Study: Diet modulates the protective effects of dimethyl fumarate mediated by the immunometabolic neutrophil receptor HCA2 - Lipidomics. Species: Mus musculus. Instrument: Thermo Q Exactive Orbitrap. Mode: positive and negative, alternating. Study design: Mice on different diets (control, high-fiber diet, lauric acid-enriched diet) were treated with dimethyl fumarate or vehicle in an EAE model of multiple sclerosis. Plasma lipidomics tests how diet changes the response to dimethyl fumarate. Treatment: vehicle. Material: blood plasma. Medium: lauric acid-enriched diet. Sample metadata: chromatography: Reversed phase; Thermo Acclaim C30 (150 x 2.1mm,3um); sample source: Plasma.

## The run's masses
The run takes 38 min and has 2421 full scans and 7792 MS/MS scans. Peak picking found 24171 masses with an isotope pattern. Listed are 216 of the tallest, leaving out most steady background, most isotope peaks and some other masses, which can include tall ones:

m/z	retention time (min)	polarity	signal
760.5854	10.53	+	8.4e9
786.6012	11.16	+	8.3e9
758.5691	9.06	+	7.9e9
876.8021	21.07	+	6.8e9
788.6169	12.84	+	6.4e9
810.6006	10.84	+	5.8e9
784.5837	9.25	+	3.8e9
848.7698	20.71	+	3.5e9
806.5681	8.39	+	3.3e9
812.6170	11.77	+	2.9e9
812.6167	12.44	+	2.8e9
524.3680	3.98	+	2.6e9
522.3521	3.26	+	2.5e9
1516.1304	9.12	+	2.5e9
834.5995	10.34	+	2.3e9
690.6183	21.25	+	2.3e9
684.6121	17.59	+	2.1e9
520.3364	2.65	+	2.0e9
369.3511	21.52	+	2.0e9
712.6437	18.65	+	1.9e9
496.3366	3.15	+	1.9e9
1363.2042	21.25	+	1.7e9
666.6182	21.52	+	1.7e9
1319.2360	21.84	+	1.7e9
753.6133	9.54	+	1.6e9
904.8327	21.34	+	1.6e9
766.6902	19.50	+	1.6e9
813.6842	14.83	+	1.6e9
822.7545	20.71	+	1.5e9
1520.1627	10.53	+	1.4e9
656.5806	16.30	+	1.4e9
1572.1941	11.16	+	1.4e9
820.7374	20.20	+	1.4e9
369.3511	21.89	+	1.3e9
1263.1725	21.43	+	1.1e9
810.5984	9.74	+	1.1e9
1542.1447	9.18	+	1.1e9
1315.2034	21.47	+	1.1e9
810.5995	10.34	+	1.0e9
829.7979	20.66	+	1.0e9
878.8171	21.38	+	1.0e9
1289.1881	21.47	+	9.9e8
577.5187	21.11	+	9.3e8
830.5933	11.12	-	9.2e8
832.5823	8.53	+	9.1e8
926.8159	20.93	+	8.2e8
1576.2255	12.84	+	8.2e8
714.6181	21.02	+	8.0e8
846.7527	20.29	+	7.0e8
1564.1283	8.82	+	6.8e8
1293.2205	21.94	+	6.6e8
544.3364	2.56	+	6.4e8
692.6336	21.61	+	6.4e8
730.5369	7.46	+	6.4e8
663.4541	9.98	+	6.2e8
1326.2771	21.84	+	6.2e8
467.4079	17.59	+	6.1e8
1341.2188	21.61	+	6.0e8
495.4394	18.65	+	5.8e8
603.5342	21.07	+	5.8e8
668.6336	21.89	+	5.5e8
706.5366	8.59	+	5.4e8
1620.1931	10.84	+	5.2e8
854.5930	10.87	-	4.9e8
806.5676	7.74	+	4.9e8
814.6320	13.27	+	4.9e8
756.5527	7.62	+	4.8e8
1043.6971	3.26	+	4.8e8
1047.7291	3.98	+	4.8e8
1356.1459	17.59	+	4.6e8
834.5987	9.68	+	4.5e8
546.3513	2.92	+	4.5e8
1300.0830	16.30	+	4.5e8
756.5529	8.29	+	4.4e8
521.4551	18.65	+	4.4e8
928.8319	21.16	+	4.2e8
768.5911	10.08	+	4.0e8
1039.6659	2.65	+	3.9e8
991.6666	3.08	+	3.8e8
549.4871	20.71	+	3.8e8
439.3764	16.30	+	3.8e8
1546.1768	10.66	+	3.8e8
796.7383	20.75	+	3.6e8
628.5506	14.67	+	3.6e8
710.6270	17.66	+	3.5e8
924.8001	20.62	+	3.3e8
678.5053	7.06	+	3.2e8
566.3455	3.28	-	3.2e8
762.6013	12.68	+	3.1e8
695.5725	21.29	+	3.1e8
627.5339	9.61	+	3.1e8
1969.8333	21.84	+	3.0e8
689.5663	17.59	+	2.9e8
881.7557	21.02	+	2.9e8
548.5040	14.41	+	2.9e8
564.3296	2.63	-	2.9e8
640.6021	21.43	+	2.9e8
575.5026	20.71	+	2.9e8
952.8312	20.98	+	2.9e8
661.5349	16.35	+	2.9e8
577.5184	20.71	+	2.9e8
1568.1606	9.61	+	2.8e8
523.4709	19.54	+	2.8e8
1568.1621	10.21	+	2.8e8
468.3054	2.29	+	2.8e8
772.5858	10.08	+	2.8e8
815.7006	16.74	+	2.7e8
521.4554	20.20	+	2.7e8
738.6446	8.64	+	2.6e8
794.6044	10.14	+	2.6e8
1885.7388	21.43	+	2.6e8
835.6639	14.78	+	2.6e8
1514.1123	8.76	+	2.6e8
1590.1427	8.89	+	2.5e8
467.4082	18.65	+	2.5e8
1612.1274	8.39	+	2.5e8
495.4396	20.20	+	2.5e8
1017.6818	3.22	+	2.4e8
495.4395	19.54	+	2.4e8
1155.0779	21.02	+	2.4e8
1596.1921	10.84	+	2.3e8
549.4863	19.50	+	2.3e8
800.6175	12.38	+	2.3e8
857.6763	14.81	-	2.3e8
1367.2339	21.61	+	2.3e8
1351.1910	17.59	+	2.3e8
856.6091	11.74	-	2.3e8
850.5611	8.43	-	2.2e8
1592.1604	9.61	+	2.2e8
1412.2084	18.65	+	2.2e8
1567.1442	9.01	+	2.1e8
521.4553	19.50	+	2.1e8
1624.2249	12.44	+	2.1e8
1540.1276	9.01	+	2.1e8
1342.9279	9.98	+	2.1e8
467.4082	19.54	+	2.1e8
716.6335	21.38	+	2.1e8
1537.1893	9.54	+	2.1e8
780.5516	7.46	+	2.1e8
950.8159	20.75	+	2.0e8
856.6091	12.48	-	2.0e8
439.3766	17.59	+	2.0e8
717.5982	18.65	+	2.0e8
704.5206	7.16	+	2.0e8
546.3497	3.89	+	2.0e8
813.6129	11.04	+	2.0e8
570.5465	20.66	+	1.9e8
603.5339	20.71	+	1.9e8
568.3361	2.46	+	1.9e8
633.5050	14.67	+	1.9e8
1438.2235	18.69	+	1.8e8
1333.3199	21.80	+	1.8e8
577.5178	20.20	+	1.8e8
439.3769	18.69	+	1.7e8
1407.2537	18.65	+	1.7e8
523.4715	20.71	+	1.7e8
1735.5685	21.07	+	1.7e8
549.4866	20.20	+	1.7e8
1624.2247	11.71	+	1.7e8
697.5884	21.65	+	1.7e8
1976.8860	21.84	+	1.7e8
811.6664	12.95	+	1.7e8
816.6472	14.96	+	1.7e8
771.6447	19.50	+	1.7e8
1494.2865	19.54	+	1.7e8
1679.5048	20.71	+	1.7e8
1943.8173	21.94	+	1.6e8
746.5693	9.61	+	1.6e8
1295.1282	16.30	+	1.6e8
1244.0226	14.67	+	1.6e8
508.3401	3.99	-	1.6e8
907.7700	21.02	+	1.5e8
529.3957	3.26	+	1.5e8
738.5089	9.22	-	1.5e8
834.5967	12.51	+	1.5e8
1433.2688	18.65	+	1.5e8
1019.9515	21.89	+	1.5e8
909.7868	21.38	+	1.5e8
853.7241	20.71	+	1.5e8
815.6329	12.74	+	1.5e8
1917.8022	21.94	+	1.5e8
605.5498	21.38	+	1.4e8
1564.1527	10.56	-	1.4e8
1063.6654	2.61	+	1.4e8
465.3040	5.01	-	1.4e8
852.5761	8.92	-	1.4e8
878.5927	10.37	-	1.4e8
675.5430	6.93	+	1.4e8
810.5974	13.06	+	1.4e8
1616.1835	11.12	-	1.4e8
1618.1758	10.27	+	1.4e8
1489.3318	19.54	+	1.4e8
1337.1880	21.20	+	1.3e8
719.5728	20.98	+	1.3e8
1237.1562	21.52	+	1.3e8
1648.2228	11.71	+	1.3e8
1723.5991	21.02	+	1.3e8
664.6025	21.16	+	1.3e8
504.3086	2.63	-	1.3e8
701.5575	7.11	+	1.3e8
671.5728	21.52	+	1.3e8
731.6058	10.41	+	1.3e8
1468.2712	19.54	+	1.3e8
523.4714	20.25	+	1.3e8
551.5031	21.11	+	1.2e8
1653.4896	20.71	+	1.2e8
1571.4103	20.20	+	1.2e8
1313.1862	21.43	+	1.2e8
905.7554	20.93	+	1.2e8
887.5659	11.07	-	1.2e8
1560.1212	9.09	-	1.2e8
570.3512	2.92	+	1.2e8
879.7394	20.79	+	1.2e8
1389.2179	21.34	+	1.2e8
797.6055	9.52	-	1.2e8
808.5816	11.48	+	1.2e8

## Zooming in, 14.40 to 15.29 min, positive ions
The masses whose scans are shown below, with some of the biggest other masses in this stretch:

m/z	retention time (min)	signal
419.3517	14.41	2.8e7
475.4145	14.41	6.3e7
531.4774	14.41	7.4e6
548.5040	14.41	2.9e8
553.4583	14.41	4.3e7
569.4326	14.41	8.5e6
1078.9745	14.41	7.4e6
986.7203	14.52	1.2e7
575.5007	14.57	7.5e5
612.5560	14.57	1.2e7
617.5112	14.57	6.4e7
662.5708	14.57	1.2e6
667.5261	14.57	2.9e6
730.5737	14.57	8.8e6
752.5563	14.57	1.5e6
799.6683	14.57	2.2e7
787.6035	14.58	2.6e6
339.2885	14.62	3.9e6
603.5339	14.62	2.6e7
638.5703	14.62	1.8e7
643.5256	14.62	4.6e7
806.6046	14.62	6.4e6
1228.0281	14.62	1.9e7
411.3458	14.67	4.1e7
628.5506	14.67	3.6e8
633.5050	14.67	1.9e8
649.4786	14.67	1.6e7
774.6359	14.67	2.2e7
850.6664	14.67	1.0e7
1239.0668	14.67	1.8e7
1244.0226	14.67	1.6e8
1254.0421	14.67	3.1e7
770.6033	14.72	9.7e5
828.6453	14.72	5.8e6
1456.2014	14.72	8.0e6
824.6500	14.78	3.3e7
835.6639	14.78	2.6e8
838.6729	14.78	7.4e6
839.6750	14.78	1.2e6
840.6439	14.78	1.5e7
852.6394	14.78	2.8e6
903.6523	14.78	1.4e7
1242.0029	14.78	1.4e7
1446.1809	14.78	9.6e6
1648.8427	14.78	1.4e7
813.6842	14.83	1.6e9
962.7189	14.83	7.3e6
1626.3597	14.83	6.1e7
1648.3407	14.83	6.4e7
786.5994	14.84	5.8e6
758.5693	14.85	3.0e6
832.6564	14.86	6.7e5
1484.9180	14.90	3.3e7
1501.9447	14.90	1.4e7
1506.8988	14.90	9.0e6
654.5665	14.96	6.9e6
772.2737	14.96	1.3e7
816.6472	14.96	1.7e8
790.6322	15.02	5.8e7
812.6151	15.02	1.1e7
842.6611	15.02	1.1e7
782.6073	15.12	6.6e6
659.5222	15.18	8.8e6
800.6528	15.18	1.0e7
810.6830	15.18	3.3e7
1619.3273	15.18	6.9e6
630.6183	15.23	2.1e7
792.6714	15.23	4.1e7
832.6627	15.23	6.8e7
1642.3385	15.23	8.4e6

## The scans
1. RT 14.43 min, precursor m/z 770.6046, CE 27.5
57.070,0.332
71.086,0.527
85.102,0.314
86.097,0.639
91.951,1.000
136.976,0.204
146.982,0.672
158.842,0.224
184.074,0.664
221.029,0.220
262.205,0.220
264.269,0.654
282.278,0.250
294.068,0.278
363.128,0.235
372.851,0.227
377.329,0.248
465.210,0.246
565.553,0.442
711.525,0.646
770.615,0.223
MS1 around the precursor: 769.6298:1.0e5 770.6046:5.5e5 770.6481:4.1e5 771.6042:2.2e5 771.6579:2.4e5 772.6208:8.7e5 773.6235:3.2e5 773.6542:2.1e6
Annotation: Ion formula probably C42H86NNaO7P+. Likely class: Glycerophospholipids.
Assigned peaks: 57.070: C4H9+ | 71.086: C5H11+ | 85.102: C6H13+ | 86.097: C5H12N+ | 146.982: C2H5NaO4P+ | 282.278: C18H36NO+ | 770.615: precursor

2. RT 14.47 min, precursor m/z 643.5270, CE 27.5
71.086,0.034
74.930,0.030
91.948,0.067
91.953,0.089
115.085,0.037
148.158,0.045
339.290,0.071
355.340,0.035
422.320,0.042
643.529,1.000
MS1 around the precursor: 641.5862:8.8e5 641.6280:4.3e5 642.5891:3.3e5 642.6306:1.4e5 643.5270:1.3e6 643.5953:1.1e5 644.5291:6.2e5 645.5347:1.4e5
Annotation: Ion formula probably C39H72NaO5+. This ion alone may not settle the call.

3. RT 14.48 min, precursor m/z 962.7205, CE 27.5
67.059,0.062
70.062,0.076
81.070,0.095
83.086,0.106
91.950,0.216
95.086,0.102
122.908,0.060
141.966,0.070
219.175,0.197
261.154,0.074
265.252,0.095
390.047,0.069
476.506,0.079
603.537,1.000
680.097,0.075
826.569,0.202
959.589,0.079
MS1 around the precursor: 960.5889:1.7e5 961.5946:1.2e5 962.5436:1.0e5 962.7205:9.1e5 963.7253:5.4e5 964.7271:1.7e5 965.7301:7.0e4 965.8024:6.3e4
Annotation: Fragments with one fitting formula: 95.086 C7H11+, 83.086 C6H11+, 81.070 C6H9+.

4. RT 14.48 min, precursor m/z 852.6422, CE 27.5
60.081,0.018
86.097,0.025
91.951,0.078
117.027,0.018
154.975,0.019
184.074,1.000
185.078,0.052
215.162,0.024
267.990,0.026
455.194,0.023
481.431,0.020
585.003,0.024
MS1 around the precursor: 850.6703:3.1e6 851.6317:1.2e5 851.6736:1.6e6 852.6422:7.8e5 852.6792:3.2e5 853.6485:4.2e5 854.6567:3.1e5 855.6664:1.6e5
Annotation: Ion formula probably C49H91NO8P+.
Assigned peaks: 184.074: C5H15NO4P+

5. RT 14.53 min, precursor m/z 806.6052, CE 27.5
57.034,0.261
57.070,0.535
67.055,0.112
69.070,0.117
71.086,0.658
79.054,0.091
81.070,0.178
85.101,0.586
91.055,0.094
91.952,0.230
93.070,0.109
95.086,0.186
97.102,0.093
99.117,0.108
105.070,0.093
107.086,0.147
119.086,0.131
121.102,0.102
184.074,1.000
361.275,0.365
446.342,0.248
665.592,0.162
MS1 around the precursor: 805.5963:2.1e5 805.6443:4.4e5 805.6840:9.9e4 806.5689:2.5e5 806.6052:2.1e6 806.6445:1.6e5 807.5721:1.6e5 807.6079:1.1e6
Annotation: Ion formula probably C47H85NO7P+.
Assigned peaks: 57.034: C3H5O+ | 57.070: C4H9+ | 67.055: C5H7+ | 69.070: C5H9+ | 71.086: C5H11+ | 79.054: C6H7+ | 81.070: C6H9+ | 85.101: C6H13+ | 91.055: C7H7+ | 93.070: C7H9+ | 95.086: C7H11+ | 97.102: C7H13+ | 99.117: C7H15+ | 105.070: C8H9+ | 107.086: C8H11+ | 119.086: C9H11+ | 121.102: C9H13+ | 184.074: C5H15NO4P+ | 361.275: C23H37O3+ | 446.342: C24H49NO4P+ | 665.592: C45H77O3+ (loss of C2H8NO4P)

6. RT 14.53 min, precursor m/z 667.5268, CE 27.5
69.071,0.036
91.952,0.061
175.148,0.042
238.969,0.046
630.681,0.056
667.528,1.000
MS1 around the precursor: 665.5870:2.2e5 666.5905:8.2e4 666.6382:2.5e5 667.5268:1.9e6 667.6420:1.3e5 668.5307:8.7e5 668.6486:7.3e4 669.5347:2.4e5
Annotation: Reads as inorganic or metal-containing ion.

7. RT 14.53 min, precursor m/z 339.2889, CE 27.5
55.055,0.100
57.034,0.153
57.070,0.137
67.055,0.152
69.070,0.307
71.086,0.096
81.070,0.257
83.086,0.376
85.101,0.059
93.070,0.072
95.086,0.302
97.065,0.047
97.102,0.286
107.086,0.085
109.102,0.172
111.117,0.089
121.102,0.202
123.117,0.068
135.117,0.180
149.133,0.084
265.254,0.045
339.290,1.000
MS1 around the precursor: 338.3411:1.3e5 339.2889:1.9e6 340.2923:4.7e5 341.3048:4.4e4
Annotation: The ion is C21H39O3+. Likely class: Glycerolipids.
Assigned peaks: 55.055: C4H7+ | 57.034: C3H5O+ | 57.070: C4H9+ | 67.055: C5H7+ | 69.070: C5H9+ | 71.086: C5H11+ | 81.070: C6H9+ | 83.086: C6H11+ | 85.101: C6H13+ | 93.070: C7H9+ | 95.086: C7H11+ | 97.065: C6H9O+ | 97.102: C7H13+ | 107.086: C8H11+ | 109.102: C8H13+ | 111.117: C8H15+ | 121.102: C9H13+ | 123.117: C9H15+ | 135.117: C10H15+ | 149.133: C11H17+ (loss of C10H22O3) | 265.254: C18H33O+ (loss of C3H6O2) | 339.290: precursor

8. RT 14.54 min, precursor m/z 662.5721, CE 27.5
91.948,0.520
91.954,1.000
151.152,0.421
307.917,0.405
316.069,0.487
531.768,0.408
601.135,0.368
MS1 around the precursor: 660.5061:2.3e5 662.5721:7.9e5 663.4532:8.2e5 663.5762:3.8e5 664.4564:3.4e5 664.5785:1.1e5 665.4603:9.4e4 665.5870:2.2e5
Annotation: Reads as inorganic or metal-containing ion.

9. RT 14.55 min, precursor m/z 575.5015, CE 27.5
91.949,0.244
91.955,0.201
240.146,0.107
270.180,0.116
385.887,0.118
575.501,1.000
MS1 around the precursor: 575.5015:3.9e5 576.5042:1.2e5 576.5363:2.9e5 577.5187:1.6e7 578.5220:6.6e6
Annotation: Reads as inorganic or metal-containing ion.

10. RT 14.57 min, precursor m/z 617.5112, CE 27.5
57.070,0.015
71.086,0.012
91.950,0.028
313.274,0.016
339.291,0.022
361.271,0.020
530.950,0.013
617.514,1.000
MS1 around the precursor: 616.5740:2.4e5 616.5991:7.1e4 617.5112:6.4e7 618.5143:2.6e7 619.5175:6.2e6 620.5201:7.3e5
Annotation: Ion formula probably C37H70NaO5+. Likely class: Glycerolipids.
Assigned peaks: 57.070: C4H9+ | 71.086: C5H11+ | 313.274: C19H37O3+ | 361.271: C21H38NaO3+ | 617.514: precursor

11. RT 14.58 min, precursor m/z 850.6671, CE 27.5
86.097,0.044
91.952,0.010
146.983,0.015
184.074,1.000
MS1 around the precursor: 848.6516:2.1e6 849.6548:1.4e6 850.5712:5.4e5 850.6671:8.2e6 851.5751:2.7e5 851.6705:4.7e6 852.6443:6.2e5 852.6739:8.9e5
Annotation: Probably PC O-42:5, C50H92NO7P, as [M+H]+.
Assigned peaks: 86.097: C5H12N+ | 184.074: C5H15NO4P+

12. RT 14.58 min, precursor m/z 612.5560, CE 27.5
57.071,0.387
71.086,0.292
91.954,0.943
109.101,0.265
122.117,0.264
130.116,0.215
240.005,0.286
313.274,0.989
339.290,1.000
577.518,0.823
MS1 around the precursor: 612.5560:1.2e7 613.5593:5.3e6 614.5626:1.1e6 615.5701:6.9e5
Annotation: DG 16:0_18:1, C37H70O5, [M+NH4]+; diacylglycerol by its class-specific fragments.
Assigned peaks: 57.071: C4H9+ | 71.086: C5H11+ | 109.101: C8H13+ | 313.274: C19H37O3+ | 339.290: C21H39O3+ | 577.518: C37H69O4+ (loss of H2O + NH3)

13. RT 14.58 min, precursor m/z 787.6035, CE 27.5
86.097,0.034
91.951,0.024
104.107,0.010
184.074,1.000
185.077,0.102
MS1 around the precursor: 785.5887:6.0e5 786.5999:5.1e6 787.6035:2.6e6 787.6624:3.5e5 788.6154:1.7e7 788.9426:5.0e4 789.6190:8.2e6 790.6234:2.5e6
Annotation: The ion is C44H85NO8P+. Likely class: Glycerophospholipids. What was isolated is the M+1 isotope of that ion.

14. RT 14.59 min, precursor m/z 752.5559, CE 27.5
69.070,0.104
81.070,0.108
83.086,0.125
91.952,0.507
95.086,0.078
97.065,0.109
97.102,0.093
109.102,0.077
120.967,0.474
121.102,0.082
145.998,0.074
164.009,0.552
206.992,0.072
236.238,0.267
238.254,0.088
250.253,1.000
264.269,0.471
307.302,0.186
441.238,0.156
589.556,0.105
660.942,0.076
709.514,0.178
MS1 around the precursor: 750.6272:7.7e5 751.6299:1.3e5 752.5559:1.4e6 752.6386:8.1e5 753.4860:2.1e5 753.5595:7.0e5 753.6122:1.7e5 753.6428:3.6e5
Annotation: Tentatively the lipid PE O-36:2 (C41H80NO7P, [M+Na]+). This ion alone may not settle the call.
Assigned peaks: 69.070: C5H9+ | 81.070: C6H9+ | 83.086: C6H11+ | 95.086: C7H11+ | 97.065: C6H9O+ | 97.102: C7H13+ | 109.102: C8H13+ | 121.102: C9H13+ | 145.998: C2H6NNaO3P+ | 164.009: C2H8NNaO4P+ | 236.238: C16H30N+ | 238.254: C16H32N+ | 307.302: C21H39O+ | 441.238: C21H39NaO6P+ | 709.514: C39H75NaO7P+ (loss of C2H5N)

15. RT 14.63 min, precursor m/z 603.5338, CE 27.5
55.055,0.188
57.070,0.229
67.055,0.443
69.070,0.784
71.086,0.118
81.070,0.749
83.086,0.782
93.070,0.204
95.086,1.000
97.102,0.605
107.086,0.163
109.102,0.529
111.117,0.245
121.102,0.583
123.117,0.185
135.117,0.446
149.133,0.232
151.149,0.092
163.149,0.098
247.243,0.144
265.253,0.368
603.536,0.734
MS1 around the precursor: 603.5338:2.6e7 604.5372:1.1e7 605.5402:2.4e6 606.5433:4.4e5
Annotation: C39H71O4+; most likely C39H72O5 as [M+H-H2O]+. No structure assigned. Likely class: Glycerolipids.
Assigned peaks: 55.055: C4H7+ | 57.070: C4H9+ | 67.055: C5H7+ | 69.070: C5H9+ | 71.086: C5H11+ | 81.070: C6H9+ | 83.086: C6H11+ | 93.070: C7H9+ | 95.086: C7H11+ | 97.102: C7H13+ | 107.086: C8H11+ | 109.102: C8H13+ | 111.117: C8H15+ | 121.102: C9H13+ | 123.117: C9H15+ | 135.117: C10H15+ | 149.133: C11H17+ | 151.149: C11H19+ | 163.149: C12H19+ | 247.243: C18H31+ | 265.253: C18H33O+ | 603.536: precursor

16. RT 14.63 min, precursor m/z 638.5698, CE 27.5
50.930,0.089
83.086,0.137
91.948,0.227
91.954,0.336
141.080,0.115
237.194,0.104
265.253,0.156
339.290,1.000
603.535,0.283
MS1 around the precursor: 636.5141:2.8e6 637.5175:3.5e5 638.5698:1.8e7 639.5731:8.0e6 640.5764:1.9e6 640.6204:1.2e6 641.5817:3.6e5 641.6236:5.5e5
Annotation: Lipid: DG 18:1_18:1 (C39H72O5, [M+NH4]+).
Assigned peaks: 83.086: C6H11+ | 265.253: C18H33O+ | 339.290: C21H39O3+ | 603.535: C39H71O4+ (loss of H2O + NH3)

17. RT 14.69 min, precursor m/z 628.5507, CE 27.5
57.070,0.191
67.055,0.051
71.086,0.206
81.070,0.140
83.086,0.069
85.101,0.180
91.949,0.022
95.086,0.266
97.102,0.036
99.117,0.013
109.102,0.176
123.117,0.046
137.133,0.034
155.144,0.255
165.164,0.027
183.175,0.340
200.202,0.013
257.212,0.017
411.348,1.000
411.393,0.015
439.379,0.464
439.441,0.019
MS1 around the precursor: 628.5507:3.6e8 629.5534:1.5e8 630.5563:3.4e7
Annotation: triacylglycerol; TG 34:0; C37H70O6; [M+NH4]+.
Assigned peaks: 57.070: C4H9+ | 67.055: C5H7+ | 71.086: C5H11+ | 81.070: C6H9+ | 83.086: C6H11+ | 85.101: C6H13+ | 95.086: C7H11+ | 109.102: C8H13+ | 123.117: C9H15+ | 155.144: C10H19O+ | 183.175: C12H23O+ | 411.348: C25H47O4+ | 439.379: C27H51O4+ (loss of C10H23NO2)

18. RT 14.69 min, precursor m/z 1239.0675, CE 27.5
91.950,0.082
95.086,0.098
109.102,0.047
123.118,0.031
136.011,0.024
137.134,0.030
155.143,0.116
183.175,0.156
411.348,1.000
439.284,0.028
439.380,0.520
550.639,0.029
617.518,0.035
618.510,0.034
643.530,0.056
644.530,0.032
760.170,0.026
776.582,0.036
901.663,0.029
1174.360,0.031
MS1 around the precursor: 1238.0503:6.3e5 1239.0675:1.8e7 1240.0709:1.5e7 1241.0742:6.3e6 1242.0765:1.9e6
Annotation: Elutes with scan 17, and together they fit one molecule, C37H70O6, as [M+NH4]+ there and [2M+NH4]+ here. The ion is then C74H144NO12+.
Assigned peaks: 95.086: C7H11+ | 109.102: C8H13+ | 155.143: C10H19O+ | 183.175: C12H23O+ | 411.348: C25H47O4+ | 439.380: C27H51O4+

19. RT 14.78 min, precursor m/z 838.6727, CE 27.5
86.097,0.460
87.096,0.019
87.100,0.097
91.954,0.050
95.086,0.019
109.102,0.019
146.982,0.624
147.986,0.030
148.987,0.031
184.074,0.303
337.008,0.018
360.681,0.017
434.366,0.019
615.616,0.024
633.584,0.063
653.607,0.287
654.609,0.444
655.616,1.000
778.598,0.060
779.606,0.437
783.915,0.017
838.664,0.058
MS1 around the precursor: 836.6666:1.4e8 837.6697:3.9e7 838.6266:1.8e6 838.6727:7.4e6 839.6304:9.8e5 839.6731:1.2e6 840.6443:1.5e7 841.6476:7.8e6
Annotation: The ion is C46H94N3NaO6P+. This ion alone may not settle the call.
Assigned peaks: 86.097: C5H12N+ | 146.982: C2H5NaO4P+ | 779.606: C43H85N2NaO6P+ (loss of C3H9N)

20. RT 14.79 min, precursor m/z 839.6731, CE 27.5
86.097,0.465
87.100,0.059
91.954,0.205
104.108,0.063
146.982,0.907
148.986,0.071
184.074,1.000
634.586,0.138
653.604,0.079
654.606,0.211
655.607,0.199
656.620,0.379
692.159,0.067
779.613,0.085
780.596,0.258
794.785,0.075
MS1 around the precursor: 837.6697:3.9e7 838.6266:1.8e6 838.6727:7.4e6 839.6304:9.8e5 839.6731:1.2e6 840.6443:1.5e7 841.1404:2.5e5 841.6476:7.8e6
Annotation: Fragments with one fitting formula: 104.108 C5H14NO+, 86.097 C5H12N+.

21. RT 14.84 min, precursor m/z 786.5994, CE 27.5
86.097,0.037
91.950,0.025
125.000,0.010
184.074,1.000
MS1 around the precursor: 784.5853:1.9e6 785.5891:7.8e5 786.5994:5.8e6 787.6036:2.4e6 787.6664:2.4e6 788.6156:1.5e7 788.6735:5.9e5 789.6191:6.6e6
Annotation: The ion is C44H85NO8P+. Likely class: Glycerophospholipids.
Assigned peaks: 184.074: C5H15NO4P+

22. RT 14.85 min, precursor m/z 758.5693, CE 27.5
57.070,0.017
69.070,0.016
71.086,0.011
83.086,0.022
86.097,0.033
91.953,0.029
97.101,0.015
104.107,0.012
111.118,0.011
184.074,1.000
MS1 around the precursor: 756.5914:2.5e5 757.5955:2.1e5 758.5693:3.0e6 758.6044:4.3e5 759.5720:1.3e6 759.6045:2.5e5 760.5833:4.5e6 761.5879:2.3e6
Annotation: [M+H]+ of PC 34:2, C42H80NO8P (rule-based lipid annotation).
Assigned peaks: 184.074: C5H15NO4P+

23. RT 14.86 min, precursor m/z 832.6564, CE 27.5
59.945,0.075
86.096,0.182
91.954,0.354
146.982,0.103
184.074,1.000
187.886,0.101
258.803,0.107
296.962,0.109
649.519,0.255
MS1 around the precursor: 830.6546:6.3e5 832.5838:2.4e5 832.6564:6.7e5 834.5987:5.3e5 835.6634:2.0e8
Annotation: Ion formula probably C50H91NO6P+. This ion alone may not settle the call.
Assigned peaks: 86.096: C5H12N+ | 184.074: C5H15NO4P+

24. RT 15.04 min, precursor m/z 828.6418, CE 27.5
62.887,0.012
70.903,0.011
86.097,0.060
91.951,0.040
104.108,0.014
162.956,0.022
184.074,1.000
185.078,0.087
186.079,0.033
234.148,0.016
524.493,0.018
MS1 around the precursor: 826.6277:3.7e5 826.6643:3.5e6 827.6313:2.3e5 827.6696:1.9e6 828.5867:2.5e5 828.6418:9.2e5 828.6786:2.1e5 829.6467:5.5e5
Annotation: C47H91NO8P+; most likely C47H90NO8P as [M+H]+. No structure assigned.
Assigned peaks: 86.097: C5H12N+ | 184.074: C5H15NO4P+

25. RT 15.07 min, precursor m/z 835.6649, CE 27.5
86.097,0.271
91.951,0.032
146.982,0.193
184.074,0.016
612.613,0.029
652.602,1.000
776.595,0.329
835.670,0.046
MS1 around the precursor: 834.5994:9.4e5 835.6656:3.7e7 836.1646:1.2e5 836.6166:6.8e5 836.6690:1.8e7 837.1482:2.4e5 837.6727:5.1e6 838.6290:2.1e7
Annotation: Lipid SM 42:2;O2 (C47H93N2O6P, [M+Na]+); chains and positions are not fixed.
Assigned peaks: 86.097: C5H12N+ | 146.982: C2H5NaO4P+ | 776.595: C44H84NNaO6P+ (loss of C3H9N) | 835.670: precursor

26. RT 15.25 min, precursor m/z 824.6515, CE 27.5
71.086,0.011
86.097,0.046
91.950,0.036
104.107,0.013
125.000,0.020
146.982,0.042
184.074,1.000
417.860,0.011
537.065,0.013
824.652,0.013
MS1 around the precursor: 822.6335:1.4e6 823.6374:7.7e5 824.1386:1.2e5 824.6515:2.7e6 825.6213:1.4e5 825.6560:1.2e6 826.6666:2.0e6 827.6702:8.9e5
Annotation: Lipid PC O-40:4 (C48H90NO7P, [M+H]+); chains and positions are not fixed.
Assigned peaks: 86.097: C5H12N+ | 184.074: C5H15NO4P+ | 824.652: precursor

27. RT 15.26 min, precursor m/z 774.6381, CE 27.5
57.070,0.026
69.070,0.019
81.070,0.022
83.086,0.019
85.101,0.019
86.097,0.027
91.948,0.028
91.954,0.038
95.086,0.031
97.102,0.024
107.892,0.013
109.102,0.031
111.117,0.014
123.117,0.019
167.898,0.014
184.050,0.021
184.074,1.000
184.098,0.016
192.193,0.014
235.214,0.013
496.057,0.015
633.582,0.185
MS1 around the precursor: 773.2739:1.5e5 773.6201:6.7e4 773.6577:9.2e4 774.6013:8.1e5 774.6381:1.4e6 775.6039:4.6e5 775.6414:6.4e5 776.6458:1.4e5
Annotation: [M+H]+ of PC O-36:1, C44H88NO7P (rule-based lipid annotation).
Assigned peaks: 184.074: C5H15NO4P+ | 633.582: C41H77O4+

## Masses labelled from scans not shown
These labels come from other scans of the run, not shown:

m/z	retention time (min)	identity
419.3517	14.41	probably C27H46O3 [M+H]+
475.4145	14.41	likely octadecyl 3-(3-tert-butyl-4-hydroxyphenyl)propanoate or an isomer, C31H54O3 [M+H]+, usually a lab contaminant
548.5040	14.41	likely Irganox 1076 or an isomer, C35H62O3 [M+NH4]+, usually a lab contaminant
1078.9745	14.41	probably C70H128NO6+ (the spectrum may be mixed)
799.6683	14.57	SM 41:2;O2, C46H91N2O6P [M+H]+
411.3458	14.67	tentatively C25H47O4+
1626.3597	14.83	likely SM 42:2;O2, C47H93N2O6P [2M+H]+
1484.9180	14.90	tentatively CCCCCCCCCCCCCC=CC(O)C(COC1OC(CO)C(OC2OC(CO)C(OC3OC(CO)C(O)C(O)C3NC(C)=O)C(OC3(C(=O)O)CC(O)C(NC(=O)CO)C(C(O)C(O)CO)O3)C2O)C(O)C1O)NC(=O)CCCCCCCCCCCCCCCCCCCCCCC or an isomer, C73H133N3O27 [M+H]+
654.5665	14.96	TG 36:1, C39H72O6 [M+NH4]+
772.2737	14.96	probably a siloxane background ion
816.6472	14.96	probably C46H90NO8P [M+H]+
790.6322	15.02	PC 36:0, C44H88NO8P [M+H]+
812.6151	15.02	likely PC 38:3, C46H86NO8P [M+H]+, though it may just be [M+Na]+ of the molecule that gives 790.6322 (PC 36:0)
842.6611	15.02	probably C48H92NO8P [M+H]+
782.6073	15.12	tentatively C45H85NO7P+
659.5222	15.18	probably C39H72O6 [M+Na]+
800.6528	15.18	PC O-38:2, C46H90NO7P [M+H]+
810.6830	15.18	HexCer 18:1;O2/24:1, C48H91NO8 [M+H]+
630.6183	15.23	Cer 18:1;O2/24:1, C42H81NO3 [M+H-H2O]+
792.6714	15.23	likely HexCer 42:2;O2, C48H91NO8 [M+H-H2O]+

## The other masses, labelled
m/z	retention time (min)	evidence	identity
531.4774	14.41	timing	probably [M+H]+ of the molecule that gives 548.5040 (likely Irganox 1076 or an isomer), usually a lab contaminant
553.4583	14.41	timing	probably [M+Na]+ of the molecule that gives 548.5040 (likely Irganox 1076 or an isomer), usually a lab contaminant
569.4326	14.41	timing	probably [M+K]+ of the molecule that gives 548.5040 (likely Irganox 1076 or an isomer), usually a lab contaminant
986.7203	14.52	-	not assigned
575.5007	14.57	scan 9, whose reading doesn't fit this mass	not assigned
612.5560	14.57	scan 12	DG 16:0_18:1, C37H70O5 [M+NH4]+
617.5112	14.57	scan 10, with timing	probably [M+Na]+ of the molecule that gives 612.5560 (DG 16:0_18:1)
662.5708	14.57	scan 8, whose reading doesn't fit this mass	not assigned
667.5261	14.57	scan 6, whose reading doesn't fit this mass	not assigned
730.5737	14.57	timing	probably [M+H]+ of the molecule that gives 752.5563 (tentatively PE O-36:2)
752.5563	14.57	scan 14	tentatively PE O-36:2, C41H80NO7P [M+Na]+
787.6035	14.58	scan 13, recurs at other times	perhaps an isotope peak of C44H85NO8P+ (perhaps background, or a peak's tail)
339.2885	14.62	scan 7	C21H39O3+
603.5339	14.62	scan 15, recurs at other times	probably C39H72O5 [M+H-H2O]+ (perhaps background, or a peak's tail)
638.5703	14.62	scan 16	DG 18:1_18:1, C39H72O5 [M+NH4]+
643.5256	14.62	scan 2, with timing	probably [M+Na]+ of the molecule that gives 638.5703 (DG 18:1_18:1)
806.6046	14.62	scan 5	tentatively C47H85NO7P+
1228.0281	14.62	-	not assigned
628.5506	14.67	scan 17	TG 34:0, C37H70O6 [M+NH4]+
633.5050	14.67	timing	probably [M+Na]+ of the molecule that gives 628.5506 (TG 34:0)
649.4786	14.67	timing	probably [M+K]+ of the molecule that gives 628.5506 (TG 34:0)
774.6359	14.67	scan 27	PC O-36:1, C44H88NO7P [M+H]+
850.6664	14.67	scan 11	likely PC O-42:5, C50H92NO7P [M+H]+
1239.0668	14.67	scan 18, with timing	probably [2M+NH4]+ of the molecule that gives 628.5506 (TG 34:0)
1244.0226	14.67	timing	probably [2M+Na]+ of the molecule that gives 628.5506 (TG 34:0)
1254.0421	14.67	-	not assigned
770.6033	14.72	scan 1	tentatively C42H86NNaO7P+
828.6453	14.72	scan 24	probably C47H90NO8P [M+H]+
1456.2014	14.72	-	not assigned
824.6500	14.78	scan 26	PC O-40:4, C48H90NO7P [M+H]+
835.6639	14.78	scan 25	SM 42:2;O2, C47H93N2O6P [M+Na]+
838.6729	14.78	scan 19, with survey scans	probably an isotope peak of 835.6639, and not the ion that its scan alone suggests
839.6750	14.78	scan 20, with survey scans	probably an isotope peak of 835.6639
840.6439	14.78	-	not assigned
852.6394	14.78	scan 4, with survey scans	probably an isotope peak of 851.6361, and not the ion that its scan alone suggests
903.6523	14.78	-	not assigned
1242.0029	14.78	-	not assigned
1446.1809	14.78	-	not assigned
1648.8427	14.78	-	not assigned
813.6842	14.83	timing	probably [M+H]+ of the molecule that gives 835.6639 (SM 42:2;O2)
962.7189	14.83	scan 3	not assigned
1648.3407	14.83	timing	probably [2M+Na]+ of the molecule that gives 835.6639 (SM 42:2;O2)
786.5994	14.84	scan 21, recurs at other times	C44H85NO8P+ (perhaps background, or a peak's tail)
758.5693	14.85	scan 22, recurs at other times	PC 34:2, C42H80NO8P [M+H]+ (perhaps background, or a peak's tail)
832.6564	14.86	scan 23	tentatively C50H91NO6P+
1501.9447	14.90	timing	probably [M+NH4]+ of the molecule that gives 1484.9180 (C73H133N3O27)
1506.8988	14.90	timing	probably [M+Na]+ of the molecule that gives 1484.9180 (C73H133N3O27)
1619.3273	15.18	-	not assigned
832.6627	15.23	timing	probably [M+Na]+ of the molecule that gives 792.6714 (likely HexCer 42:2;O2)
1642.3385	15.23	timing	probably [2M+Na]+ of the molecule that gives 792.6714 (likely HexCer 42:2;O2)

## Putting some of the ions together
- At 14.41 min, 4 masses probably come from one molecule, likely Irganox 1076 or an isomer (C35H62O3), usually a lab contaminant: 548.5040 [M+NH4]+, 531.4774 [M+H]+, 553.4583 [M+Na]+ and 569.4326 [M+K]+.
- At 14.57 min, 2 masses probably come from one molecule, DG 16:0_18:1 (C37H70O5): 612.5560 [M+NH4]+ and 617.5112 [M+Na]+.
- At 14.57 min, 2 masses probably come from one molecule, tentatively PE O-36:2 (C41H80NO7P): 752.5563 [M+Na]+ and 730.5737 [M+H]+.
- At 14.62 min, 2 masses probably come from one molecule, DG 18:1_18:1 (C39H72O5): 638.5703 [M+NH4]+ and 643.5256 [M+Na]+.
- At 14.67 min, 5 masses probably come from one molecule, TG 34:0 (C37H70O6): 628.5506 [M+NH4]+, 633.5050 [M+Na]+, 649.4786 [M+K]+, 1244.0226 [2M+Na]+ and 1239.0668 [2M+NH4]+.
- At 14.78 min, 3 masses probably come from one molecule, SM 42:2;O2 (C47H93N2O6P): 835.6639 [M+Na]+, 813.6842 [M+H]+ and 1648.3407 [2M+Na]+.
- At 14.90 min, 3 masses probably come from one molecule, tentatively CCCCCCCCCCCCCC=CC(O)C(COC1OC(CO)C(OC2OC(CO)C(OC3OC(CO)C(O)C(O)C3NC(C)=O)C(OC3(C(=O)O)CC(O)C(NC(=O)CO)C(C(O)C(O)CO)O3)C2O)C(O)C1O)NC(=O)CCCCCCCCCCCCCCCCCCCCCCC or an isomer (C73H133N3O27): 1484.9180 [M+H]+, 1506.8988 [M+Na]+ and 1501.9447 [M+NH4]+.
- At 15.23 min, 3 masses probably come from one molecule, likely HexCer 42:2;O2 (C48H91NO8): 792.6714 [M+H-H2O]+, 832.6627 [M+Na]+ and 1642.3385 [2M+Na]+.